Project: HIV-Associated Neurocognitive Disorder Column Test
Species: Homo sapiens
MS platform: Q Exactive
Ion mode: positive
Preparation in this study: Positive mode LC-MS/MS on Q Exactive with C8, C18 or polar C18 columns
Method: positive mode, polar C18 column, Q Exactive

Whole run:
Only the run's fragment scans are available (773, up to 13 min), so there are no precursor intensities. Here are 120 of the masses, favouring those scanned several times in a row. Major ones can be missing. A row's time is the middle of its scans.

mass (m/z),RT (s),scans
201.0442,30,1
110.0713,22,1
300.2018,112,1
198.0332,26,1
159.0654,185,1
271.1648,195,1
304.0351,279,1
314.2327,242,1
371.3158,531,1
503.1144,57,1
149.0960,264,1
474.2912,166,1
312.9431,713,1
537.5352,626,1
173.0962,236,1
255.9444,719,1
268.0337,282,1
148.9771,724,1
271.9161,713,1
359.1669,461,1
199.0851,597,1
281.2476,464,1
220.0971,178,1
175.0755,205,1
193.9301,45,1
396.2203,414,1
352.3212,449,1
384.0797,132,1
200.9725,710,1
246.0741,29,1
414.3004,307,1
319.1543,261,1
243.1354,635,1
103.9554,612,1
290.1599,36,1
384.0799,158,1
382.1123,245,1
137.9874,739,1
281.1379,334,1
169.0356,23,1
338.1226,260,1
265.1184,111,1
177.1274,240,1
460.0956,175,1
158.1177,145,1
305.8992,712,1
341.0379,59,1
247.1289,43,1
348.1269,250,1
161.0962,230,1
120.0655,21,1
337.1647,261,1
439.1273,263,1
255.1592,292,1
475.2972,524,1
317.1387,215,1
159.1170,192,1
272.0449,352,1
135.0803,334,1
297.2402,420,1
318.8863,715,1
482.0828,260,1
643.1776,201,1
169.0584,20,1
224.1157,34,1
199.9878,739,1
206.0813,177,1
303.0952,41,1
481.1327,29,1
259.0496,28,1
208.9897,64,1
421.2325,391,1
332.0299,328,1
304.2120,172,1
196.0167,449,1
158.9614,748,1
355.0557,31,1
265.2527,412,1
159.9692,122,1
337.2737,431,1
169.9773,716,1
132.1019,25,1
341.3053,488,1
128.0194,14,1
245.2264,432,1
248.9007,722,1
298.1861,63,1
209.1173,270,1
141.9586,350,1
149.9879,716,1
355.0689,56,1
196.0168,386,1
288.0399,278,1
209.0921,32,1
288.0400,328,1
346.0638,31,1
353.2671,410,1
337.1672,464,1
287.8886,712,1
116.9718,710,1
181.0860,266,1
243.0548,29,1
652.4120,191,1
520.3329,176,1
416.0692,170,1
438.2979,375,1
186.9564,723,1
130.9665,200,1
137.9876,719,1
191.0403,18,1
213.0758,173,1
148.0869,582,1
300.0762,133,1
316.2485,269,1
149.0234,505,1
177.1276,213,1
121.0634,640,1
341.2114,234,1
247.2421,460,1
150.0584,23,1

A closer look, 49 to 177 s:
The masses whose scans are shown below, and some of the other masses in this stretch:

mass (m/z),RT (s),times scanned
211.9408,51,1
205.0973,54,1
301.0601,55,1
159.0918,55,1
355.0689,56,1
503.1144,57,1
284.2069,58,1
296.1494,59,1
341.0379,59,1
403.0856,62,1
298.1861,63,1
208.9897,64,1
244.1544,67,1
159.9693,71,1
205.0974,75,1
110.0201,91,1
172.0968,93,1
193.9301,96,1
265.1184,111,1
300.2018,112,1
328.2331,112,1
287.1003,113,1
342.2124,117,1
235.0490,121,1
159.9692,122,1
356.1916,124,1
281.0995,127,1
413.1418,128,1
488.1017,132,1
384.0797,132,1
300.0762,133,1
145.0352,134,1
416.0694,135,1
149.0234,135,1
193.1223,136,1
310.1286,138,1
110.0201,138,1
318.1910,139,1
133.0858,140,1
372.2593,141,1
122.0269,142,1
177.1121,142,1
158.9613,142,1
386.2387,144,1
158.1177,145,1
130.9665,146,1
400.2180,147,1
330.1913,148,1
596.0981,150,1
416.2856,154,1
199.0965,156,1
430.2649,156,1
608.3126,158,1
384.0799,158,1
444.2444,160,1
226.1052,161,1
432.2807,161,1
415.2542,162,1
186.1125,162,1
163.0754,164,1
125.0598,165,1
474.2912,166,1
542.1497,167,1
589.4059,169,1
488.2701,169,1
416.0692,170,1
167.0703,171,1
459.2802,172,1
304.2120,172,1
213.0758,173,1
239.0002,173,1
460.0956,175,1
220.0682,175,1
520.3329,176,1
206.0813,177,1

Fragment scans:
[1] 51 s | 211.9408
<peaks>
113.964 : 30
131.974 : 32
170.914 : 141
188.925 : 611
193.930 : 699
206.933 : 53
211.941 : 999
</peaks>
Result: Reads as inorganic or metal-containing ion. (p = 0.80)

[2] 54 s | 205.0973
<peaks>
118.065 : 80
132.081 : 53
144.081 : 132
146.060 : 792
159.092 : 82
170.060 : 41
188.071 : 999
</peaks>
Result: [M+H]+, C11H12N2O2, NC(Cc1c[nH]c2ccccc12)C(=O)O, Tryptophan [level 2] The spectrum does not separate it from O=C(O)CNCc1c[nH]c2ccccc12. Belongs to Organoheterocyclic compounds / Indoles and derivatives.
Assigned peaks:
118.065: C8H8N+ (loss of C3H5NO2)
132.081: C9H10N+ (loss of C2H3NO2)
144.081: C10H10N+ (loss of CH3NO2)
146.060: C9H8NO+ (loss of C2H5NO)
159.092: C10H11N2+ (loss of CH2O2)
170.060: C11H8NO+ (loss of H2O + NH3)
188.071: C11H10NO2+ (loss of NH3)

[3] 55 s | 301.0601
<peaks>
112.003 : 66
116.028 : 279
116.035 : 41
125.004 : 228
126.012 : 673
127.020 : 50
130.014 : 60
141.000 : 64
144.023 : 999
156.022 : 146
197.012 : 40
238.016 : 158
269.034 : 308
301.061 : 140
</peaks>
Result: C10H13N4O5S+; most likely C10H12N4O5S as [M+H]+. No structure assigned. (p = 0.94).
Assigned peaks:
112.003: C4H2NO3+ (loss of C6H11N3O2S)
116.028: C3H6N3S+ (loss of C7H7NO5)
116.035: C4H6NO3+ (loss of C6H7N3O2S)
125.004: C4H3N3S+•
126.012: C4H4N3S+ (loss of C6H9NO5)
130.014: C4H4NO4+ (loss of C6H9N3OS)
141.000: C6H5O2S+ (loss of C4H8N4O3)
144.023: C4H6N3OS+ (loss of C6H7NO4)
156.022: C5H6N3OS+ (loss of C5H7NO4)
197.012: C6H5N4O2S+ (loss of C4H8O3)
238.016: C8H6N4O3S+•
269.034: C9H9N4O4S+ (loss of CH4O)
301.061: C10H13N4O5S+ (precursor)

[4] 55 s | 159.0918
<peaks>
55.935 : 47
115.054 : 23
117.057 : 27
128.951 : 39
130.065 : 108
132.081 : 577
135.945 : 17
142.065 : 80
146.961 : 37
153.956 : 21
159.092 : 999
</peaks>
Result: C10H11N2+; most likely C10H10N2 as [M+H]+. No structure assigned. (p = 0.80).
Assigned peaks:
130.065: C9H8N+ (loss of CH3N)
132.081: C9H10N+ (loss of HCN)
142.065: C10H8N+ (loss of NH3)
159.092: C10H11N2+ (precursor)
Candidates for C10H10N2 [M+H]+, with the chance of each:
1,2,3,4-tetrahydropyrrolo[2,3-b]indole, c1ccc2c3c([nH]c2c1)NCC3: 0.15
none of these: 0.85

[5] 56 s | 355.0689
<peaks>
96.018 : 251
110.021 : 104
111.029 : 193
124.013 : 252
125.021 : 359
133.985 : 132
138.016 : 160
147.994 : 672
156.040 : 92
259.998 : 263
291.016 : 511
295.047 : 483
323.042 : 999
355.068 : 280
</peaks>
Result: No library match. No confident formula. Losses from the precursor: CH4O to 323.042, C2H4O2 to 295.047.

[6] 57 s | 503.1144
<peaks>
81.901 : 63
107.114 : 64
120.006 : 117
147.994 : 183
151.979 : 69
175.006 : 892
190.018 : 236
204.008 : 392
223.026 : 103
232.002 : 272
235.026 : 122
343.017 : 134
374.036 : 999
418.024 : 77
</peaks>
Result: Likely Cefepime, CON=C(C(=O)NC1C(=O)N2C(C(=O)[O-])=C(C[N+]3(C)CCCC3)CSC12)c1csc(N)n1 (C19H24N6O5S2, [M+Na]+). (p = 0.77). Class: Lactams.
Assigned peaks:
120.006: C4H3NNaO2+
147.994: C4H3N3NaS+
175.006: C6H7O4S+
232.002: C6H6N3O5S+
343.017: C11H11N4O5S2+ (loss of C8H13N2Na)
374.036: C13H13N5NaO3S2+ (loss of C6H11NO2)
Candidates for C19H24N6O5S2 [M+Na]+, with the chance of each:
Cefepime, CON=C(C(=O)NC1C(=O)N2C(C(=O)[O-])=C(C[N+]3(C)CCCC3)CSC12)c1csc(N)n1: 0.77
none of these: 0.23

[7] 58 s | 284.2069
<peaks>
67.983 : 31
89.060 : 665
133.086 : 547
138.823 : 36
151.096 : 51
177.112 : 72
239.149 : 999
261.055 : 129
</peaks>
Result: Tentatively 3,6,9,12,15-Pentaoxaheptadecan-1-ol, CCOCCOCCOCCOCCOCCO (C12H26O6, [M+NH4]+). (p = 0.54). Class: Organooxygen compounds.
Assigned peaks:
89.060: C4H9O2+
133.086: C6H13O3+
151.096: C6H15O4+ (loss of C6H15NO2)
239.149: C10H23O6+ (loss of C2H7N)
Candidates for C12H26O6 [M+NH4]+, with the chance of each:
3,6,9,12,15-Pentaoxaheptadecan-1-ol, CCOCCOCCOCCOCCOCCO: 0.54
none of these: 0.46

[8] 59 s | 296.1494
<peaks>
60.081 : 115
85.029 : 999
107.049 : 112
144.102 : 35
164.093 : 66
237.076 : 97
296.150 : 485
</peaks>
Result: The ion is C15H22NO5+. (p = 1.00). Class: Fatty Acyls.
Assigned peaks:
60.081: C3H10N+
85.029: C4H5O2+
107.049: C7H7O+ (loss of C8H15NO4)
237.076: C12H13O5+ (loss of C3H9N)
296.150: C15H22NO5+ (precursor)

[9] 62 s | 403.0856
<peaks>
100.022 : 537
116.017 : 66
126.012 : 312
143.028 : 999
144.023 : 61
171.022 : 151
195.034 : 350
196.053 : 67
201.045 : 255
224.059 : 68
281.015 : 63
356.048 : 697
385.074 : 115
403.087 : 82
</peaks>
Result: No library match. No confident formula. Losses from the precursor: H2O to 385.074.

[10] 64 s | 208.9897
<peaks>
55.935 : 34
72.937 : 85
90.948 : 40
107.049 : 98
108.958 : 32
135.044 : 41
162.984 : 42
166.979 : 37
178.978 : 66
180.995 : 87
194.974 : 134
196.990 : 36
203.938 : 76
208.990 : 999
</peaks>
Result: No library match. No confident formula. Losses from the precursor: CO to 180.995, CH2O to 178.978, C2H2O to 166.979, CH2O2 to 162.984.

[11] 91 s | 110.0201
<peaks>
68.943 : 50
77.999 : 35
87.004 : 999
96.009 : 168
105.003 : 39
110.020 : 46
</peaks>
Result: Reads as inorganic or metal-containing ion. (p = 0.92)

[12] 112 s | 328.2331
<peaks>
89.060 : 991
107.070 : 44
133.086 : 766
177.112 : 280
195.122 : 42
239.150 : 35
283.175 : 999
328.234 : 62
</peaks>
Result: Tentatively CCOCCOCCOCCOCCOCCOCCO (C14H30O7, [M+NH4]+). (p = 0.63). Class: Organooxygen compounds.
Assigned peaks:
89.060: C4H9O2+
107.070: C4H11O3+
133.086: C6H13O3+
177.112: C8H17O4+
195.122: C8H19O5+ (loss of C6H15NO2)
283.175: C12H27O7+ (loss of C2H7N)
328.234: C14H34NO7+ (precursor)
Candidates for C14H30O7 [M+NH4]+, with the chance of each:
CCOCCOCCOCCOCCOCCOCCO: 0.63
none of these: 0.37

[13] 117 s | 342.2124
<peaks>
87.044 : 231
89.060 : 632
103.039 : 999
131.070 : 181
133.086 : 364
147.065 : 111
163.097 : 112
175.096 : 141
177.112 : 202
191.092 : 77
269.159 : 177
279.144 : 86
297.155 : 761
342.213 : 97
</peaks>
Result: [M+NH4]+ of C14H28O8; a weak lead is CCOC(=O)COCCOCCOCCOCCOCCO or something close to it. (p = 0.51).
Assigned peaks:
87.044: C4H7O2+
89.060: C4H9O2+
103.039: C4H7O3+
131.070: C6H11O3+
133.086: C6H13O3+
147.065: C6H11O4+
163.097: C7H15O4+ (loss of C7H17NO4)
175.096: C8H15O4+
177.112: C8H17O4+ (loss of C6H15NO4)
269.159: C11H25O7+ (loss of C3H7NO)
279.144: C12H23O7+
297.155: C12H25O8+ (loss of C2H7N)
342.213: C14H32NO8+ (precursor)
Candidates for C14H28O8 [M+NH4]+, with the chance of each:
CCOC(=O)COCCOCCOCCOCCOCCO: 0.42
none of these: 0.58

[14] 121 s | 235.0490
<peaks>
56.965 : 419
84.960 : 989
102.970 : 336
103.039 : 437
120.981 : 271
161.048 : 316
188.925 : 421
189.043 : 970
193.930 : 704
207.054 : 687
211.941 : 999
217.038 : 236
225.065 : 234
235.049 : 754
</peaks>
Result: Likely calcium adduct ion: CaC7H15O6+. (p = 0.77)

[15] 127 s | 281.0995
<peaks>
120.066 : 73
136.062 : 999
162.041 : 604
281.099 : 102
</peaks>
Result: Tentatively 3-hydroxy-2-(7H-purin-6-ylcarbamoylamino)butanoic acid, CC(O)C(NC(=O)Nc1ncnc2nc[nH]c12)C(=O)O (C10H12N6O4, [M+H]+). (p = 0.66).
Assigned peaks:
120.066: C4H10NO3+ (loss of C6H3N5O)
136.062: C5H6N5+ (loss of C5H7NO4)
162.041: C6H4N5O+ (loss of C4H9NO3)
281.099: C10H13N6O4+ (precursor)
Candidates for C10H12N6O4 [M+H]+, with the chance of each:
3-hydroxy-2-(7H-purin-6-ylcarbamoylamino)butanoic acid, CC(O)C(NC(=O)Nc1ncnc2nc[nH]c12)C(=O)O: 0.66
none of these: 0.34

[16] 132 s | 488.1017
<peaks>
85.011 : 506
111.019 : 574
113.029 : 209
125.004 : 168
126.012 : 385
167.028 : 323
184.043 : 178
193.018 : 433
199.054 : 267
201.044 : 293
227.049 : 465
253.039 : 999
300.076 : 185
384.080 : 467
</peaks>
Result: C16H22N7O7S2+; most likely C16H21N7O7S2 as [M+H]+. No structure assigned. (p = 0.87).
Assigned peaks:
85.011: C4H5S+
111.019: C4H3N2O2+
125.004: C4H3N3S+•
126.012: C4H4N3S+
167.028: C7H7N2OS+
193.018: C7H5N4OS+
227.049: C9H11N2O3S+
253.039: C9H9N4O3S+
300.076: C10H14N5O4S+ (loss of C6H8N2O3S)
384.080: C14H18N5O4S2+ (loss of C2H4N2O3)

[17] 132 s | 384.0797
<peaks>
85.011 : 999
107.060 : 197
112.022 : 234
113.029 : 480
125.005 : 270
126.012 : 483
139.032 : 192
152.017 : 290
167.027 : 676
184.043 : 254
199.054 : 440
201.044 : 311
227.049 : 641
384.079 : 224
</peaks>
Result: C14H18N5O4S2+; most likely C14H17N5O4S2 as [M+H]+. No structure assigned. (p = 0.88).
Assigned peaks:
85.011: C4H5S+
107.060: C6H7N2+
112.022: C5H6NS+
125.005: C4H3N3S+•
126.012: C4H4N3S+
139.032: C6H7N2S+
152.017: C7H6NOS+
167.027: C7H7N2OS+
184.043: C8H10NO2S+
199.054: C8H11N2O2S+ (loss of C6H7N3O2S)
201.044: C6H9N4O2S+ (loss of C8H9NO2S)
227.049: C9H11N2O3S+ (loss of C5H7N3OS)
384.079: C14H18N5O4S2+ (precursor)
Candidates for C14H17N5O4S2 [M+H]+, with the chance of each:
COCC1=CSC2C(NC(=O)C(=NOC)c3csc(N)n3)C(=O)N2C1 (in silico): 0.11
none of these: 0.89

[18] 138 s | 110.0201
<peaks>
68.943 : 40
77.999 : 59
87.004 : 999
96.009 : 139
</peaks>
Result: Reads as inorganic or metal-containing ion. (p = 0.92)

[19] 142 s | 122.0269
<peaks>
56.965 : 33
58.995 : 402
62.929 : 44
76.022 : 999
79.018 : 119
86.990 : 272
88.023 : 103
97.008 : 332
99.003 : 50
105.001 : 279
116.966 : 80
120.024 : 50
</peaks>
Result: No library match. No confident formula. Losses from the precursor: NH3 to 105.001, H2O + NH3 to 86.990, CH2O2 to 76.022.

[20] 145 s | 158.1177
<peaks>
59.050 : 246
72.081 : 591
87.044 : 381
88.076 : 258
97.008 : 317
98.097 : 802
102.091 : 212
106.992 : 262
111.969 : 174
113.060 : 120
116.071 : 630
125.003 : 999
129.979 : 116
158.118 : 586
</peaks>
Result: Tentative composition C8H16NO2+. (p = 0.67).
Assigned peaks:
59.050: C3H7O+ (loss of C5H9NO)
72.081: C4H10N+ (loss of C4H6O2)
87.044: C4H7O2+ (loss of C4H9N)
88.076: C4H10NO+ (loss of C4H6O)
98.097: C6H12N+ (loss of C2H4O2)
102.091: C5H12NO+ (loss of C3H4O)
113.060: C6H9O2+ (loss of C2H7N)
116.071: C5H10NO2+ (loss of C3H6)
158.118: C8H16NO2+ (precursor)

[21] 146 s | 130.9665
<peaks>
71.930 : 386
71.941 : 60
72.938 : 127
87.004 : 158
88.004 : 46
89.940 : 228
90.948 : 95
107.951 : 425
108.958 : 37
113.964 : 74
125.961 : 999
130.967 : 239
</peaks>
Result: Reads as inorganic or metal-containing ion. (p = 0.80)

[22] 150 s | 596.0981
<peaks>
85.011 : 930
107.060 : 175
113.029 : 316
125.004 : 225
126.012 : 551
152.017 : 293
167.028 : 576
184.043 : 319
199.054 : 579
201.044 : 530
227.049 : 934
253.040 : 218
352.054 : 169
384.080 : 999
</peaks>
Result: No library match. No confident formula. Fragments with one fitting formula: 107.060 C6H7N2+.

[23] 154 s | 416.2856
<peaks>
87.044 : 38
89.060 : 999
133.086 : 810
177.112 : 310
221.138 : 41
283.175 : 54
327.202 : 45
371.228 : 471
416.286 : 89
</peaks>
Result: C18H42NO9+; most likely C18H38O9 as [M+NH4]+. No structure assigned. (p = 0.84). Class: Organooxygen compounds.
Assigned peaks:
89.060: C4H9O2+
133.086: C6H13O3+
177.112: C8H17O4+
221.138: C10H21O5+
283.175: C12H27O7+ (loss of C6H15NO2)
327.202: C14H31O8+ (loss of C4H11NO)
371.228: C16H35O9+ (loss of C2H7N)
416.286: C18H42NO9+ (precursor)
Candidates for C18H38O9 [M+NH4]+, with the chance of each:
3,6,9,12,15,18,21,24-octaoxahexacosan-1-ol, CCOCCOCCOCCOCCOCCOCCOCCOCCO: 0.41
none of these: 0.59

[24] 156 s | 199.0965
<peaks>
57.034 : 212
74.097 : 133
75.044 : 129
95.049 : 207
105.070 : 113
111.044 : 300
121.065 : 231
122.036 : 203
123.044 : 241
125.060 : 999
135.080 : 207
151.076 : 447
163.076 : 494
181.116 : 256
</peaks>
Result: Tentatively Guaifenesin, COc1ccccc1OCC(O)CO (C10H14O4, [M+H]+). (p = 0.64). Class: Phenol ethers.
Assigned peaks:
57.034: C3H5O+ (loss of C7H10O3)
75.044: C3H7O2+ (loss of C7H8O2)
95.049: C6H7O+ (loss of C4H8O3)
105.070: C8H9+ (loss of C2H6O4)
111.044: C6H7O2+ (loss of C4H8O2)
121.065: C8H9O+ (loss of C2H6O3)
122.036: C7H6O2+•
123.044: C7H7O2+ (loss of C3H8O2)
125.060: C7H9O2+ (loss of C3H6O2)
135.080: C9H11O+ (loss of CH2O2 + H2O)
151.076: C9H11O2+ (loss of CH4O2)
163.076: C10H11O2+ (loss of 2 H2O)
Candidates for C10H14O4 [M+H]+, with the chance of each:
Guaifenesin, COc1ccccc1OCC(O)CO: 0.64
1-(2-methoxyphenoxy)propane-1,1-diol, CCC(O)(O)Oc1ccccc1OC: 0.04
1-(2-methoxyphenoxy)propane-1,2-diol, COc1ccccc1OC(O)C(C)O: 0.04
none of these: 0.28

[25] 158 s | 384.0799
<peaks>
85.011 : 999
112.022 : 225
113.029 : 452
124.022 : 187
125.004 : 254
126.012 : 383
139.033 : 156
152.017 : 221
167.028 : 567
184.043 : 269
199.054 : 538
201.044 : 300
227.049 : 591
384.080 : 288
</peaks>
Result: C14H18N5O4S2+; most likely C14H17N5O4S2 as [M+H]+. No structure assigned. (p = 0.88).
Assigned peaks:
85.011: C4H5S+
112.022: C5H6NS+
124.022: C6H6NS+
125.004: C4H3N3S+•
126.012: C4H4N3S+
139.033: C6H7N2S+
152.017: C7H6NOS+
167.028: C7H7N2OS+
184.043: C8H10NO2S+
199.054: C8H11N2O2S+ (loss of C6H7N3O2S)
227.049: C9H11N2O3S+ (loss of C5H7N3OS)
384.080: C14H18N5O4S2+ (precursor)
Candidates for C14H17N5O4S2 [M+H]+, with the chance of each:
COCC1=CSC2C(NC(=O)C(=NOC)c3csc(N)n3)C(=O)N2C1 (in silico): 0.11
none of these: 0.89

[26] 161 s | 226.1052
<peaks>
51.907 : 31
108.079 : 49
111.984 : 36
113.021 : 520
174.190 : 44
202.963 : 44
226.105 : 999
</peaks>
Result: Tentative composition C9H17NNaO4+. (p = 0.83).
Assigned peaks:
108.079: C5H11NNa+ (loss of C4H6O4)
113.021: C3H6NaO3+ (loss of C6H11NO)
226.105: C9H17NNaO4+ (precursor)

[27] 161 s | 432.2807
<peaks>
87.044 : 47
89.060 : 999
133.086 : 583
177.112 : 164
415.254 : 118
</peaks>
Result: Likely Nonaethylene glycol, OCCOCCOCCOCCOCCOCCOCCOCCOCCO (C18H38O10, [M+NH4]+). (p = 0.88). Class: Organooxygen compounds.
Assigned peaks:
87.044: C4H7O2+
89.060: C4H9O2+
133.086: C6H13O3+
177.112: C8H17O4+
415.254: C18H39O10+ (loss of NH3)
Candidates for C18H38O10 [M+NH4]+, with the chance of each:
Nonaethylene glycol, OCCOCCOCCOCCOCCOCCOCCOCCOCCO: 0.88
none of these: 0.12

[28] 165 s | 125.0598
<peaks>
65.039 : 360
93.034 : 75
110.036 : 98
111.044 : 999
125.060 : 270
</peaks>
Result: Likely Guaiacol, COc1ccccc1O (C7H8O2, [M+H]+). (p = 0.86). Class: Phenols.
Assigned peaks:
65.039: C5H5+ (loss of C2H4O2)
93.034: C6H5O+ (loss of CH4O)
111.044: C6H7O2+ (loss of CH2)
125.060: C7H9O2+ (precursor)
Candidates for C7H8O2 [M+H]+, with the chance of each:
Guaiacol, COc1ccccc1O: 0.86
methyl cyclopenta-1,4-diene-1-carboxylate, COC(=O)C1=CCC=C1: 0.06
none of these: 0.08

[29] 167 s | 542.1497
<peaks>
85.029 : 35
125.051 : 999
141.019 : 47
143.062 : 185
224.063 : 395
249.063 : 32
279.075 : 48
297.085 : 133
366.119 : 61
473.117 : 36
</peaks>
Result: [M+H]+ of C22H22F3N5O8; a weak lead is O=C(O)C1OC(OCC(c2ncncc2F)C(O)(Cn2cncn2)c2ccc(F)cc2F)C(O)C(O)C1O or something close to it. (p = 0.68). Class: Organooxygen compounds.
Assigned peaks:
125.051: C6H6FN2+
143.062: C6H8FN2O+
366.119: C17H20NO8+ (loss of C5H3F3N4)

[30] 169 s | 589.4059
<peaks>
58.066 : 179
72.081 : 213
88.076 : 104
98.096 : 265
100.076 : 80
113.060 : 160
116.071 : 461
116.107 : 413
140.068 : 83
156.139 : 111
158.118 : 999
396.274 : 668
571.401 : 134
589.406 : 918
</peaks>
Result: C30H57N2O9+; most likely C30H56N2O9 as [M+H]+. No structure assigned. (p = 0.76).
Assigned peaks:
58.066: C3H8N+
72.081: C4H10N+
88.076: C4H10NO+
98.096: C6H12N+
100.076: C5H10NO+
113.060: C6H9O2+
116.071: C5H10NO2+
116.107: C6H14NO+
156.139: C9H18NO+
158.118: C8H16NO2+
396.274: C22H38NO5+ (loss of C8H19NO4)
589.406: C30H57N2O9+ (precursor)
Candidates, with the chance of each:
CCC1OC(=O)C(C)CC(C)C(OC2OC(C)CC(N(C)C)C2O)C(C)(OC)CC(C)C(=NO)C(C)C(O)C1(C)O as [M+H]+: 0.10
CCC1OC(=O)C(C)C(=O)C(C)C(OC2OC(C)CC(N(C)C)C2O)C(C)(O)CC(C)CN(C)C(C)C(O)C1(C)O as [M+H]+: 0.09
CCC1OC(=O)C(C)C(O)C(C)C(OC2OC(C)CC(N(C)C)C2O)C(C)(OC)CC(C)C(=O)C(C)=CC1(C)O as [M+NH4]+: 0.08
CCC1(OC2OC(C)CC(N(C)C)C2O)OC(=O)C(C)C(=O)C(C)CC(C)(O)CC(C)CN(C)C(C)C(O)C1(C)O as [M+H]+: 0.06
CCC1OC(O)C(C)CC(C)C(OC2OC(C)CC(N(C)C)C2O)C(C)(O)CC(C)NCC(C)C2OC(=O)OC12C as [M+H]+: 0.04
none of these: 0.63

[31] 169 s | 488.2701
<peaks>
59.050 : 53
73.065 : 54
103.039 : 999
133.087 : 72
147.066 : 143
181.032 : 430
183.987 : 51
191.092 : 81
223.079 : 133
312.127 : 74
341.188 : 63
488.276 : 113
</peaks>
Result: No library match. No confident formula. Fragments with one fitting formula: 147.066 C6H11O4+, 103.039 C4H7O3+, 73.065 C4H9O+.

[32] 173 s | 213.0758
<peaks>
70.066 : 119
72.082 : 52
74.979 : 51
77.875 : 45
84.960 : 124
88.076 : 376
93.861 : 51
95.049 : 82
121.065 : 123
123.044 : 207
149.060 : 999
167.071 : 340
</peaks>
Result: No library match. No confident formula. Losses from the precursor: CH2O2 to 167.071, CH2O2 + H2O to 149.060. Fragments with one fitting formula: 167.071 C9H11O3+, 123.044 C7H7O2+, 121.065 C8H9O+, 95.049 C6H7O+, 70.066 C4H8N+.

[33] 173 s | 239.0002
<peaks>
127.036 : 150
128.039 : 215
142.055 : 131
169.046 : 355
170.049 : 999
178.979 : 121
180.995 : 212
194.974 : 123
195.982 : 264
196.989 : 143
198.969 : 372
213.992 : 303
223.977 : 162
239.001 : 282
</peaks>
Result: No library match. No confident formula. Losses from the precursor: C2H2O to 196.989, C2H4O2 to 178.979.

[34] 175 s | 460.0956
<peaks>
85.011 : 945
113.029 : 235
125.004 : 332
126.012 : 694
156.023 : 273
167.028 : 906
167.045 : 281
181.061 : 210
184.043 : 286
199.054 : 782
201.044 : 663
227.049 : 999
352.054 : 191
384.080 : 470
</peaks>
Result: C16H22N5O7S2+; most likely C16H21N5O7S2 as [M+H]+. No structure assigned. (p = 0.88).
Assigned peaks:
85.011: C4H5S+
125.004: C4H3N3S+•
126.012: C4H4N3S+
156.023: C5H6N3OS+
167.028: C7H7N2OS+
167.045: C7H7N2O3+
181.061: C8H9N2O3+
184.043: C8H10NO2S+
227.049: C9H11N2O3S+
352.054: C13H14N5O3S2+ (loss of C3H8O4)
384.080: C14H18N5O4S2+ (loss of C2H4O3)

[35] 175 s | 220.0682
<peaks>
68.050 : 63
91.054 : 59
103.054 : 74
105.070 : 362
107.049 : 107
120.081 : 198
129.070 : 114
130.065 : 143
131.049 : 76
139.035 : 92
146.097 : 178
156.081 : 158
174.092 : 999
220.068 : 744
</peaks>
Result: The ion is C11H8F2N3+. This ion alone may not settle the call.

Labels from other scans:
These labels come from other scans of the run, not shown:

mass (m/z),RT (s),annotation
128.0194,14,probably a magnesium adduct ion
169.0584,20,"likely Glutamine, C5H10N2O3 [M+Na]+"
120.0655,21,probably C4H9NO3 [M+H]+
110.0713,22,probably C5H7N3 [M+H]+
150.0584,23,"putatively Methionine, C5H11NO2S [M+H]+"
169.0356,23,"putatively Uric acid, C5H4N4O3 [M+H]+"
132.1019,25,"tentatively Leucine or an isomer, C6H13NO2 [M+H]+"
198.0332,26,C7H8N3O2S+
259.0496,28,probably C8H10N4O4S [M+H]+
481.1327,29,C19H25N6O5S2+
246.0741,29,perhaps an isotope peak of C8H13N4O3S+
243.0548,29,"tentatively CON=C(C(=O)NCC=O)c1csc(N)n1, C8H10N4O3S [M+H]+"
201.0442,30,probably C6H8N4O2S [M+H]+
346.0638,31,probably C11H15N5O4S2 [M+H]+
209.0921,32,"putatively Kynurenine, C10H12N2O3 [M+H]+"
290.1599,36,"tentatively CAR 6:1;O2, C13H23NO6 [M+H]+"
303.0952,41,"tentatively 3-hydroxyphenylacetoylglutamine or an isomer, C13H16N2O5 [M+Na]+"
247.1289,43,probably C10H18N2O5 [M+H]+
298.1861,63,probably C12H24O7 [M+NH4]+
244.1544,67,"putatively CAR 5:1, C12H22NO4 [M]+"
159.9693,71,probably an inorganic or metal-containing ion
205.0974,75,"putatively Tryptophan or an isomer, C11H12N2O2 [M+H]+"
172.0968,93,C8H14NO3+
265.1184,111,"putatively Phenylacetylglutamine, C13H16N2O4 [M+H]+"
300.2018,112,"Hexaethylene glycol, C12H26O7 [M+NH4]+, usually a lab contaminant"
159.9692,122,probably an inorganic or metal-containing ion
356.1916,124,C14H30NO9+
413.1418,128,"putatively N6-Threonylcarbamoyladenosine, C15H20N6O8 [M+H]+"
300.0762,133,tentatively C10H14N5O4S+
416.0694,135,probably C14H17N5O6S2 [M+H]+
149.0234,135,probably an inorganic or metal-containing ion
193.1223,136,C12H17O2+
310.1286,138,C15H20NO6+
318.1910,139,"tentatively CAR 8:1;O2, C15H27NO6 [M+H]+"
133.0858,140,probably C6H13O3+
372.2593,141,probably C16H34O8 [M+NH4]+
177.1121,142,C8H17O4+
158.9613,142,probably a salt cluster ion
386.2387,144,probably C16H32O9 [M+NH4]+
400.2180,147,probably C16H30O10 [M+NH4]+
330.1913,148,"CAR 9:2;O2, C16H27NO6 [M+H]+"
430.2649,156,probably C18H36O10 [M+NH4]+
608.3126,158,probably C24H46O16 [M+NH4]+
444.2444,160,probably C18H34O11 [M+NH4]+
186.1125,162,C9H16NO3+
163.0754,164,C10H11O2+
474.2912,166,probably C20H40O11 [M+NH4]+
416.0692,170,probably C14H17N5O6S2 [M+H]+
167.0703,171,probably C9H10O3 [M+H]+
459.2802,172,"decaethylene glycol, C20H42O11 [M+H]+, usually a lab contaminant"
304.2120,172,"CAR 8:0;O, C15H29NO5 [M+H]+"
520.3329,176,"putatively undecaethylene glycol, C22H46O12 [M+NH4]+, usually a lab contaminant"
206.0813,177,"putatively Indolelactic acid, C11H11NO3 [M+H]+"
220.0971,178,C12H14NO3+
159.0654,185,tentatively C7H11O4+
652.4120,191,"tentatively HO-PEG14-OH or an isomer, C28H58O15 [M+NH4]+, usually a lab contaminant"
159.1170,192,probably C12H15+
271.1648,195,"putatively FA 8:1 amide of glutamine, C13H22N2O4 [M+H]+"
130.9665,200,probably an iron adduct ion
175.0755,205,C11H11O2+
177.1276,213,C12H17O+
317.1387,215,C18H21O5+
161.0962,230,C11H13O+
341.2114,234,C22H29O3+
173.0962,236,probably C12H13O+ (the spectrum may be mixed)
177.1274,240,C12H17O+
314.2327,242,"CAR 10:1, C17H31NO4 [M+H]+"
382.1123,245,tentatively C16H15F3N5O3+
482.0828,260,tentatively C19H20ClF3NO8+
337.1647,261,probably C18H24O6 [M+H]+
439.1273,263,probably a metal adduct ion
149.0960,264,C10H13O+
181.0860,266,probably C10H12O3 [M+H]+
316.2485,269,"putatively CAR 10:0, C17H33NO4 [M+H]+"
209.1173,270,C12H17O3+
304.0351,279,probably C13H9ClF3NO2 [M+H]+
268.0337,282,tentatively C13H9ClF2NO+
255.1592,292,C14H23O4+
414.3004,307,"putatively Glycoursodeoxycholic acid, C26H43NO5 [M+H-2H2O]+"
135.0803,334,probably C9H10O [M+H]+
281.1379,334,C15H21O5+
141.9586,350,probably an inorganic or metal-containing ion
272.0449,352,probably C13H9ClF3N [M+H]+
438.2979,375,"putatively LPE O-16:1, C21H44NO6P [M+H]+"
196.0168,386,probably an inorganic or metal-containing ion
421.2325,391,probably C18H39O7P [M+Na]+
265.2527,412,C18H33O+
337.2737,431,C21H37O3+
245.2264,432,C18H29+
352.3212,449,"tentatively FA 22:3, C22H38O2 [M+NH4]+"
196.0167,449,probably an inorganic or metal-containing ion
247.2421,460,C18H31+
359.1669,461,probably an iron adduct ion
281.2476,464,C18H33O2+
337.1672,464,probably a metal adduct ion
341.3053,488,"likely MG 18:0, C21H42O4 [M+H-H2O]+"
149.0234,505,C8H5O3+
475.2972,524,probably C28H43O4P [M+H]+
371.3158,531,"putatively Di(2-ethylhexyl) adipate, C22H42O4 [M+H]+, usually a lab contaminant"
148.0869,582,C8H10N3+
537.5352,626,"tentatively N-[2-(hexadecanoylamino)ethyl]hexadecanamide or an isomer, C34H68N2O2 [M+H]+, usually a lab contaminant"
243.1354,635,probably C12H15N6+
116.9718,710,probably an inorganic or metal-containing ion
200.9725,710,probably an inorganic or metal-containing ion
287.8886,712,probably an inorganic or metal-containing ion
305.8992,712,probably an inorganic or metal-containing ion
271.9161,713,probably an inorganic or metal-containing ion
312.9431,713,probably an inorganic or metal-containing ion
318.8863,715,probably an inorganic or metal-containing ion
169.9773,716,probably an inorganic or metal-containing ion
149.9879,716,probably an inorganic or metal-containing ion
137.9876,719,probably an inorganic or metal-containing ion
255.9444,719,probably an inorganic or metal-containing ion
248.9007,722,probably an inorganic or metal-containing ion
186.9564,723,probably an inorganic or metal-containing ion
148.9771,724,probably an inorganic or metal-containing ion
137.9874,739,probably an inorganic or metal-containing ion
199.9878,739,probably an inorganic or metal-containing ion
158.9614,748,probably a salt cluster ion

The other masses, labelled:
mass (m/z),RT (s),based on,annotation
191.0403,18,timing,probably [M+2Na-H]+ of the molecule that gives 169.0584 (likely Glutamine)
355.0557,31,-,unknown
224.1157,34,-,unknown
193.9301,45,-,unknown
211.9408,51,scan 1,probably an inorganic or metal-containing ion
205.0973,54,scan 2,"putatively Tryptophan or an isomer, C11H12N2O2 [M+H]+"
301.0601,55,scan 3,probably C10H12N4O5S [M+H]+
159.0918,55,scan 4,probably C10H10N2 [M+H]+
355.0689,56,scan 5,unknown
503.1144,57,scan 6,"likely Cefepime, C19H24N6O5S2 [M+Na]+"
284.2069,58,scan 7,"tentatively 3,6,9,12,15-Pentaoxaheptadecan-1-ol, C12H26O6 [M+NH4]+, usually a lab contaminant"
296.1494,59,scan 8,C15H22NO5+
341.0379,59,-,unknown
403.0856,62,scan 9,unknown
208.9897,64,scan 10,unknown
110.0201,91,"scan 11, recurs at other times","probably an inorganic or metal-containing ion (perhaps background, or a peak's tail)"
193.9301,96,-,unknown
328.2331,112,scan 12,"tentatively CCOCCOCCOCCOCCOCCOCCO, C14H30O7 [M+NH4]+, usually a lab contaminant"
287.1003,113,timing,probably [M+Na]+ of the molecule that gives 265.1184 (putatively Phenylacetylglutamine)
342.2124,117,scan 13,"tentatively CCOC(=O)COCCOCCOCCOCCOCCO or an isomer, C14H28O8 [M+NH4]+, usually a lab contaminant"
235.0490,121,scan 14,probably a calcium adduct ion
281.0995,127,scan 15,"tentatively 3-hydroxy-2-(7H-purin-6-ylcarbamoylamino)butanoic acid, C10H12N6O4 [M+H]+"
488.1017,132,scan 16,probably C16H21N7O7S2 [M+H]+
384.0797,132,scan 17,probably C14H17N5O4S2 [M+H]+
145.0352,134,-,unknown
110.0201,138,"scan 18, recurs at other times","probably an inorganic or metal-containing ion (perhaps background, or a peak's tail)"
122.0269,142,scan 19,unknown
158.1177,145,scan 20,tentatively C8H16NO2+
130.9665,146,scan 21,probably an inorganic or metal-containing ion
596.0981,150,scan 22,unknown
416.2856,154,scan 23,probably C18H38O9 [M+NH4]+
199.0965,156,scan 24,"tentatively Guaifenesin, C10H14O4 [M+H]+"
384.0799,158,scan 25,probably C14H17N5O4S2 [M+H]+
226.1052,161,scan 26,tentatively C9H17NNaO4+
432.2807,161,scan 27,"likely Nonaethylene glycol, C18H38O10 [M+NH4]+, usually a lab contaminant"
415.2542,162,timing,"probably [M+H]+ of the molecule that gives 432.2807 (likely Nonaethylene glycol), usually a lab contaminant"
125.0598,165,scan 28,"likely Guaiacol, C7H8O2 [M+H]+"
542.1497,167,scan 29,"tentatively O=C(O)C1OC(OCC(c2ncncc2F)C(O)(Cn2cncn2)c2ccc(F)cc2F)C(O)C(O)C1O or an isomer, C22H22F3N5O8 [M+H]+"
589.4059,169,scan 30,probably C30H56N2O9 [M+H]+
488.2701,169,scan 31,unknown
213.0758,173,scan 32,unknown
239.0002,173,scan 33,unknown
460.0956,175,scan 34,probably C16H21N5O7S2 [M+H]+
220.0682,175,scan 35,probably C11H8F2N3+
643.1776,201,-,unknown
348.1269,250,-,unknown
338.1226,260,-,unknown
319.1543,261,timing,probably [M+H-H2O]+ of the molecule that gives 337.1647 (C18H24O6)
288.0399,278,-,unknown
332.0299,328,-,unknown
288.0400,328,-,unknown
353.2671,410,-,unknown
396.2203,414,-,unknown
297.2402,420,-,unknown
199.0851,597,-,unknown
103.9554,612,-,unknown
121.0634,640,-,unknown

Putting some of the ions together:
- At 20 s, 2 masses probably come from one molecule, likely Glutamine (C5H10N2O3): 169.0584 [M+Na]+ and 191.0403 [M+2Na-H]+.
- At 111 s, 2 masses probably come from one molecule, putatively Phenylacetylglutamine (C13H16N2O4): 265.1184 [M+H]+ and 287.1003 [M+Na]+.
- At 161 s, 2 masses probably come from one molecule, likely Nonaethylene glycol (C18H38O10), usually a lab contaminant: 432.2807 [M+NH4]+ and 415.2542 [M+H]+.
- At 261 s, 2 masses probably come from one molecule, C18H24O6: 337.1647 [M+H]+ and 319.1543 [M+H-H2O]+.